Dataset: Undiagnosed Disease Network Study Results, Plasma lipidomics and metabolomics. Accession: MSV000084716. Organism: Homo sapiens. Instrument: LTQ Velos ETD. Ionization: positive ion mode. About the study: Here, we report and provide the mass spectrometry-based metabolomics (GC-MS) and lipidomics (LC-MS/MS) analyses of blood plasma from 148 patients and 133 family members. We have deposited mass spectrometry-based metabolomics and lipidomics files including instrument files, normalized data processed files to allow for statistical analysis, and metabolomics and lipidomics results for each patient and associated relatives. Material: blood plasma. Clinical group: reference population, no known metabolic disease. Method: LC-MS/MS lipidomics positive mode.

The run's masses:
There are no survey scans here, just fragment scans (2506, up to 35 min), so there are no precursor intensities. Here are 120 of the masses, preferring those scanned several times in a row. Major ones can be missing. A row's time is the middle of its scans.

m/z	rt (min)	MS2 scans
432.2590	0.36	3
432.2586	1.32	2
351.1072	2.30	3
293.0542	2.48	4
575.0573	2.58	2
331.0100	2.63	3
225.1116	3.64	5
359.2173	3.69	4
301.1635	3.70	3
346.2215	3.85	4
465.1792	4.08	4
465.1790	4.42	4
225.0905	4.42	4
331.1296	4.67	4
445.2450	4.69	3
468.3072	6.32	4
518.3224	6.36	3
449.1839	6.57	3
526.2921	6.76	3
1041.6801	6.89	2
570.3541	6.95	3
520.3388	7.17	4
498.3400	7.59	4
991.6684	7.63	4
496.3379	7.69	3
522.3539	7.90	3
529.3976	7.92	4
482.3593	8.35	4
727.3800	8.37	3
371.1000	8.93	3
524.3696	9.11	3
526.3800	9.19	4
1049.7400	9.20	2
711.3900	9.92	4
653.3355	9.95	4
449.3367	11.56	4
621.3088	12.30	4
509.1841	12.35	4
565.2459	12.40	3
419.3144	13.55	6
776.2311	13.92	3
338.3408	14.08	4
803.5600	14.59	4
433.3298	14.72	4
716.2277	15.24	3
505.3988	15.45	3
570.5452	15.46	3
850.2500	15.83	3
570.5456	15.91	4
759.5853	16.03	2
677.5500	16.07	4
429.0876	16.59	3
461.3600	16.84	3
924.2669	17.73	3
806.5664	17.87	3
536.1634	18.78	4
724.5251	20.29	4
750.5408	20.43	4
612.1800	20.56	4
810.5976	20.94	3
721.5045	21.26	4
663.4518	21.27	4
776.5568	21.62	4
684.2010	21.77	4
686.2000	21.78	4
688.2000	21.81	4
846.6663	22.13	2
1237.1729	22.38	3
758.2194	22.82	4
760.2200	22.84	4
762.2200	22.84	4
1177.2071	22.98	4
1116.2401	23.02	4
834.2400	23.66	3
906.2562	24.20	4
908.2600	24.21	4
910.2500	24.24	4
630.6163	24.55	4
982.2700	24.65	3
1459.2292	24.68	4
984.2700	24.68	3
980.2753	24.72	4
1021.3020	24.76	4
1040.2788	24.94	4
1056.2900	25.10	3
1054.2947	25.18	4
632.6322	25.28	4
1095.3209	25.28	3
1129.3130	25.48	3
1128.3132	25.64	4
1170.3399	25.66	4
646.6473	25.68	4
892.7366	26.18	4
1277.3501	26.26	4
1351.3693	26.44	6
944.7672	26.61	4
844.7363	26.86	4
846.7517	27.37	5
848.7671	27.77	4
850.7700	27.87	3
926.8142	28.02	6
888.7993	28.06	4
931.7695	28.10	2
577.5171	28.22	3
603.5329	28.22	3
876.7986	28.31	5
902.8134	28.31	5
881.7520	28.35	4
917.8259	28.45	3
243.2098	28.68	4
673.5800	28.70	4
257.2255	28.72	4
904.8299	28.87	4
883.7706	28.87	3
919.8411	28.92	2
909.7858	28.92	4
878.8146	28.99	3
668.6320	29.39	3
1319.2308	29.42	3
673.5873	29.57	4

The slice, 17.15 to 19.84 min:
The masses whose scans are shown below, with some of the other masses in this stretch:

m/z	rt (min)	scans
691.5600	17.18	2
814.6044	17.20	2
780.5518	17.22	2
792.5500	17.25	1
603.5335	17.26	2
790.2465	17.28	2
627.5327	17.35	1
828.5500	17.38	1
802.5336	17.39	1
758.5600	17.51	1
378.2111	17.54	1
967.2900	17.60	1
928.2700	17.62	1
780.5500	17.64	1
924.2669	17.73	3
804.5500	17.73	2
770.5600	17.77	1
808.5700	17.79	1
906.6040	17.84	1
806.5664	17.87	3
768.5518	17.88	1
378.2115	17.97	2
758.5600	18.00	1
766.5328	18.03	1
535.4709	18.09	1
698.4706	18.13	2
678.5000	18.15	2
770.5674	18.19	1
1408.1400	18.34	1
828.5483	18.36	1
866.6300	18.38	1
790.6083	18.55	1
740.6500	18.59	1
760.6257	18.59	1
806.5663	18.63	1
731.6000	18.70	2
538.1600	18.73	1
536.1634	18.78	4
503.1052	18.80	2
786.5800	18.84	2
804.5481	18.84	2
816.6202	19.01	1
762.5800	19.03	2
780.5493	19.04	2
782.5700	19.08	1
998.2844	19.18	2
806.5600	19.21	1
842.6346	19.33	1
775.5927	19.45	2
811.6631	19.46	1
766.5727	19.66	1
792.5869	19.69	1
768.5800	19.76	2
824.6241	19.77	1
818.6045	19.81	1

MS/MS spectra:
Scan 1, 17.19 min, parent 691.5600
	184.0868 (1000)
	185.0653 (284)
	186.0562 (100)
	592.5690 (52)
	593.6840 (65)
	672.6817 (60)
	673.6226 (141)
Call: Reads as inorganic or metal-containing ion. A better scan would help confirm this.

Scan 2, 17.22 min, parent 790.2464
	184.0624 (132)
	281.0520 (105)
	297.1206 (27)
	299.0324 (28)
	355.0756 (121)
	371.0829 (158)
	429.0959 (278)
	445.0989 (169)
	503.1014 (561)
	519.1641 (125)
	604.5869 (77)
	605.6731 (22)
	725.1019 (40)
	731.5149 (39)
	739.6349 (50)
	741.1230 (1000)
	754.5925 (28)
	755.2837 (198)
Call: Reads as siloxane background ion. A better scan would help confirm this.

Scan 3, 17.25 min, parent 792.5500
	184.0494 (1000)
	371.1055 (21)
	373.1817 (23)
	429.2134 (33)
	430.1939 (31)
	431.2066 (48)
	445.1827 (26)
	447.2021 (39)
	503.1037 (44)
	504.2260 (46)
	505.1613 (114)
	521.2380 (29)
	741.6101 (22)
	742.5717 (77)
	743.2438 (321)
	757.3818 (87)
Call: Tentative composition C45H79NO8P+. A better scan would help confirm this.

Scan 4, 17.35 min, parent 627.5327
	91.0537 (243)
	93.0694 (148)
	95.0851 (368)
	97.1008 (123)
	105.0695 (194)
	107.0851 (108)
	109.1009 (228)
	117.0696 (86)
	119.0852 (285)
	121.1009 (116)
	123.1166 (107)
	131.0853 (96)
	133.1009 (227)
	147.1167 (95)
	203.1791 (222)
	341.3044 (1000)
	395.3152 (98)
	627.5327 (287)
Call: Tentative composition C41H71O4+.
Peak formulas, by exact mass: 91.0537 = C7H7+ | 93.0694 = C7H9+ | 95.0851 = C7H11+ | 97.1008 = C7H13+ | 105.0695 = C8H9+ | 107.0851 = C8H11+ | 109.1009 = C8H13+ | 117.0696 = C9H9+ | 119.0852 = C9H11+ | 121.1009 = C9H13+ | 123.1166 = C9H15+ | 131.0853 = C10H11+ | 133.1009 = C10H13+ | 147.1167 = C11H15+ | 203.1791 = C15H23+ | 341.3044 = C21H41O3+ | 395.3152 = C24H43O4+ | 627.5327 = precursor

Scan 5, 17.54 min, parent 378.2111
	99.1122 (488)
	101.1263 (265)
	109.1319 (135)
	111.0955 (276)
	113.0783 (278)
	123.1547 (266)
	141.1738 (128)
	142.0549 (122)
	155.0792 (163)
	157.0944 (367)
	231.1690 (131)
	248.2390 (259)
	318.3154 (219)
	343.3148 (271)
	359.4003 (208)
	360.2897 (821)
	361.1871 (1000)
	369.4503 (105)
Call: Tentative composition C17H32NO8+. A better scan would help confirm this.

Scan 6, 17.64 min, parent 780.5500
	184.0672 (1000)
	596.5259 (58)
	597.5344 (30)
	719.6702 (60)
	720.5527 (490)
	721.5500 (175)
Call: Tentative composition C44H79NO8P+. Some main peaks are unassigned, so the spectrum may be mixed.

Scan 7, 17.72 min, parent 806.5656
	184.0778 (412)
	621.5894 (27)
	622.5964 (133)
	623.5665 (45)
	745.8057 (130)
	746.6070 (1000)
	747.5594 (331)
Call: Tentative composition C46H81NO8P+. Some main peaks are unassigned, so the spectrum may be mixed.

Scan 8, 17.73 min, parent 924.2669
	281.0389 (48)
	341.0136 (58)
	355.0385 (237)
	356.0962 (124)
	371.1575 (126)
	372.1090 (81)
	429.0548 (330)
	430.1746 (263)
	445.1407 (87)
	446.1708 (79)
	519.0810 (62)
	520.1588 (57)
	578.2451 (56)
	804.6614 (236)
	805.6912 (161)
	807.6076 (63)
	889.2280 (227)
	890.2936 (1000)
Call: Reads as siloxane background ion. A better scan would help confirm this.

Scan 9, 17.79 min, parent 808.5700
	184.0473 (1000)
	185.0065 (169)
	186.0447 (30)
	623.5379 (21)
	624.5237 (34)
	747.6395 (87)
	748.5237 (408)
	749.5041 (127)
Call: Tentative composition C46H81NO8P+. The selected precursor is its M+2 isotope peak.

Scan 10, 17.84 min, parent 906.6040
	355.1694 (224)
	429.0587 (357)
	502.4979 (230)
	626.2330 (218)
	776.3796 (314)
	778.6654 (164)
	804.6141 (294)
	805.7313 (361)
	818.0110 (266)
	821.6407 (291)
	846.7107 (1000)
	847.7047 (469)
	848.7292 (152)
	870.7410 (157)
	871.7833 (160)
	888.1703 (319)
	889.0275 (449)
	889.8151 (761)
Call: Tentative composition C47H89NO13P+. Some main peaks are unassigned, so the spectrum may be mixed.

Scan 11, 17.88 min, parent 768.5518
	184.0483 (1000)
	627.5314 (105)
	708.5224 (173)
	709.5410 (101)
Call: A weak lead: PE 38:4, C43H78NO8P, [M+H]+. A better scan would help confirm this.
Peak formulas, by exact mass: 627.5314 = C41H71O4+ | 709.5410 = C41H76NO6P+•

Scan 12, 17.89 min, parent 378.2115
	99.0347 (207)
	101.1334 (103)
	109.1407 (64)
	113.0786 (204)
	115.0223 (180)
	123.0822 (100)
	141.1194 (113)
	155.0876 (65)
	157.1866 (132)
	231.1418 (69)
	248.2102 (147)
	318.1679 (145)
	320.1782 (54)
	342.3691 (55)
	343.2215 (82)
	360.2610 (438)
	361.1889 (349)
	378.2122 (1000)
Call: Tentative composition C17H32NO8+. A better scan would help confirm this.

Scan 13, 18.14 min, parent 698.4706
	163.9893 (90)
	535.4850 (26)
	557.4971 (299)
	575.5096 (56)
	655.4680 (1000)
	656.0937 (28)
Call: Likely formula C36H70NO8P ([M+Na]+, ion C36H70NNaO8P+). Likely class: Glycerophospholipids. A better scan would help confirm this.
Peak formulas, by exact mass: 655.4680 = C35H69NaO7P+ (loss of HNCO)

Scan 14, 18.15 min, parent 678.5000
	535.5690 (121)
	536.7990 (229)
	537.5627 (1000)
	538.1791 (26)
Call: Reads as inorganic or metal-containing ion.

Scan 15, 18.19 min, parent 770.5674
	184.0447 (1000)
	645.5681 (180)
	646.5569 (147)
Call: Tentative composition C43H81NO8P+.

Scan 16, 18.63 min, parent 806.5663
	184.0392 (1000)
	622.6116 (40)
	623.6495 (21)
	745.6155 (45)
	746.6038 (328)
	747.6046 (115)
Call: Probably PC 38:6, C46H80NO8P, as [M+H]+.
Peak formulas, by exact mass: 184.0392 = C11H6NO2+

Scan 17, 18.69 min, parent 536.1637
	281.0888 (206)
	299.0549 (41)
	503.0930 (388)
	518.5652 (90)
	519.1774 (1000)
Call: Reads as siloxane background ion. A better scan would help confirm this.

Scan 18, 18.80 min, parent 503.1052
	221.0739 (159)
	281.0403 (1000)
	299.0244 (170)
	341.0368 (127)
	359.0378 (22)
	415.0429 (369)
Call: Reads as siloxane background ion. A better scan would help confirm this.

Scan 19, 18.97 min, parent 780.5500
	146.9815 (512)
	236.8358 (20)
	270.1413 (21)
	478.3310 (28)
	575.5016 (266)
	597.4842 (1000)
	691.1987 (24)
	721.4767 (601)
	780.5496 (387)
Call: Likely formula C42H80NO8P ([M+Na]+, ion C42H80NNaO8P+). Likely class: Glycerophospholipids.
Peak formulas, by exact mass: 146.9815 = C2H5NaO4P+ | 721.4767 = C39H71NaO8P+ (loss of C3H9N) | 780.5496 = precursor

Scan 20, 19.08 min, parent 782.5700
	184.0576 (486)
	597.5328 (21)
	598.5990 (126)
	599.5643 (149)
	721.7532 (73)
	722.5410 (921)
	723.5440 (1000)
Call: Tentative composition C44H81NO8P+. A better scan would help confirm this. Some main peaks are unassigned, so the spectrum may be mixed.

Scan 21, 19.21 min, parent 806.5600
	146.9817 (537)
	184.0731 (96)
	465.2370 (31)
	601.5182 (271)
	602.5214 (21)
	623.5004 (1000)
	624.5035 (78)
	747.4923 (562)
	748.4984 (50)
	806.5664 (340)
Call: Tentative composition C44H82NNaO8P+. Likely class: Glycerophospholipids.
Peak formulas, by exact mass: 146.9817 = C2H5NaO4P+ | 601.5182 = C39H69O4+ | 747.4923 = C41H73NaO8P+ (loss of C3H9N) | 806.5664 = precursor

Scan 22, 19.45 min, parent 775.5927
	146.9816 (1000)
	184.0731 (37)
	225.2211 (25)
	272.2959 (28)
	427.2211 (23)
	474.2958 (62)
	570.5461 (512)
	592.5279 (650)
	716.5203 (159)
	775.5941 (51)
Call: Tentative composition C42H84N2O8P+. A better scan would help confirm this.
Peak formulas, by exact mass: 474.2958 = C24H45NO6P+ | 570.5461 = C35H72NO4+ | 592.5279 = C37H70NO4+ | 716.5203 = C39H75NO8P+ (loss of C3H9N) | 775.5941 = precursor

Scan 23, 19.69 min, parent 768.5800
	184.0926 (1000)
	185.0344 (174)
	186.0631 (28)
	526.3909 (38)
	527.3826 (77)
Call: Tentative composition C44H81NO7P+. The selected precursor is its M+2 isotope peak.

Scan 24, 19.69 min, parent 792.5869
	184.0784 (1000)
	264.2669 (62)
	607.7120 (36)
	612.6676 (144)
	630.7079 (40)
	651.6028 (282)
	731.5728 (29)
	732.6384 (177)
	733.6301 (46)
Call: Tentative composition C46H83NO7P+. Some main peaks are unassigned, so the spectrum may be mixed.

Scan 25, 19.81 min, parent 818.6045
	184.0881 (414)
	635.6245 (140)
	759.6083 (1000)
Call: Tentative composition C48H85NO7P+. A better scan would help confirm this.

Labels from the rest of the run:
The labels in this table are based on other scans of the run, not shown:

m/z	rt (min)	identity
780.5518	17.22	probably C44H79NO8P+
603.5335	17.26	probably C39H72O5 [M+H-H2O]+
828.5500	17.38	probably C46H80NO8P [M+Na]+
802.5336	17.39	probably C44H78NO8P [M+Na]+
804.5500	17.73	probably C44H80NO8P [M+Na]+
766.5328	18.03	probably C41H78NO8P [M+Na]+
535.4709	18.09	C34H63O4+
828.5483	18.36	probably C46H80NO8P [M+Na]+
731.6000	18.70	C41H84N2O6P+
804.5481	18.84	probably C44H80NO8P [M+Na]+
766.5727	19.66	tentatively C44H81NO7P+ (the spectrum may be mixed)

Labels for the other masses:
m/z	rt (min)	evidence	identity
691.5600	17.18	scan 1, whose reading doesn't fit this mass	not assigned
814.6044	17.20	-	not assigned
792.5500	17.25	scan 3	tentatively C45H79NO8P+
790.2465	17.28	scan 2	probably a siloxane background ion
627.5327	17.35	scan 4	tentatively C41H71O4+
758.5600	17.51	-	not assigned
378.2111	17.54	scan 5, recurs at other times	tentatively C17H32NO8+ (perhaps background, or a peak's tail)
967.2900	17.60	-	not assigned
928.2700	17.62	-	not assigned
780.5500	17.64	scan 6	tentatively C44H79NO8P+ (the spectrum may be mixed)
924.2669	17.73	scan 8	probably a siloxane background ion
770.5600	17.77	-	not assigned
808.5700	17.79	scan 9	perhaps an isotope peak of C46H81NO8P+
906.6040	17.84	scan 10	tentatively C47H89NO13P+ (the spectrum may be mixed)
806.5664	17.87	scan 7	tentatively C46H81NO8P+ (the spectrum may be mixed)
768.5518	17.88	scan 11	tentatively PE 38:4, C43H78NO8P [M+H]+
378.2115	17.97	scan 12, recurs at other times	tentatively C17H32NO8+ (perhaps background, or a peak's tail)
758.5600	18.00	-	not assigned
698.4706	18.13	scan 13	probably C36H70NO8P [M+Na]+
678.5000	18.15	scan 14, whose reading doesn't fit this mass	not assigned
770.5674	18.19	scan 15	tentatively C43H81NO8P+
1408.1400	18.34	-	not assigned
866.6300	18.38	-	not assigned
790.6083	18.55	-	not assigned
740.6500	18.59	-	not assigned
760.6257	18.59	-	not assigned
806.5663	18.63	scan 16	likely PC 38:6, C46H80NO8P [M+H]+
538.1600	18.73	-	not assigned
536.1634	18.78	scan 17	probably a siloxane background ion
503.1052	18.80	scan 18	probably a siloxane background ion
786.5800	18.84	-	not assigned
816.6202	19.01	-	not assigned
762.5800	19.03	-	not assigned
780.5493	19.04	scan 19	probably C42H80NO8P [M+Na]+
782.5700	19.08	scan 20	tentatively C44H81NO8P+ (the spectrum may be mixed)
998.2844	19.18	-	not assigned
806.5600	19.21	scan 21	tentatively C44H82NNaO8P+
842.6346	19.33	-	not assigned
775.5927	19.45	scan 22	tentatively C42H84N2O8P+
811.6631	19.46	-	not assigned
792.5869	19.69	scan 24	tentatively C46H83NO7P+ (the spectrum may be mixed)
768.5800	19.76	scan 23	perhaps an isotope peak of C44H81NO7P+
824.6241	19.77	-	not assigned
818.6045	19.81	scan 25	tentatively C48H85NO7P+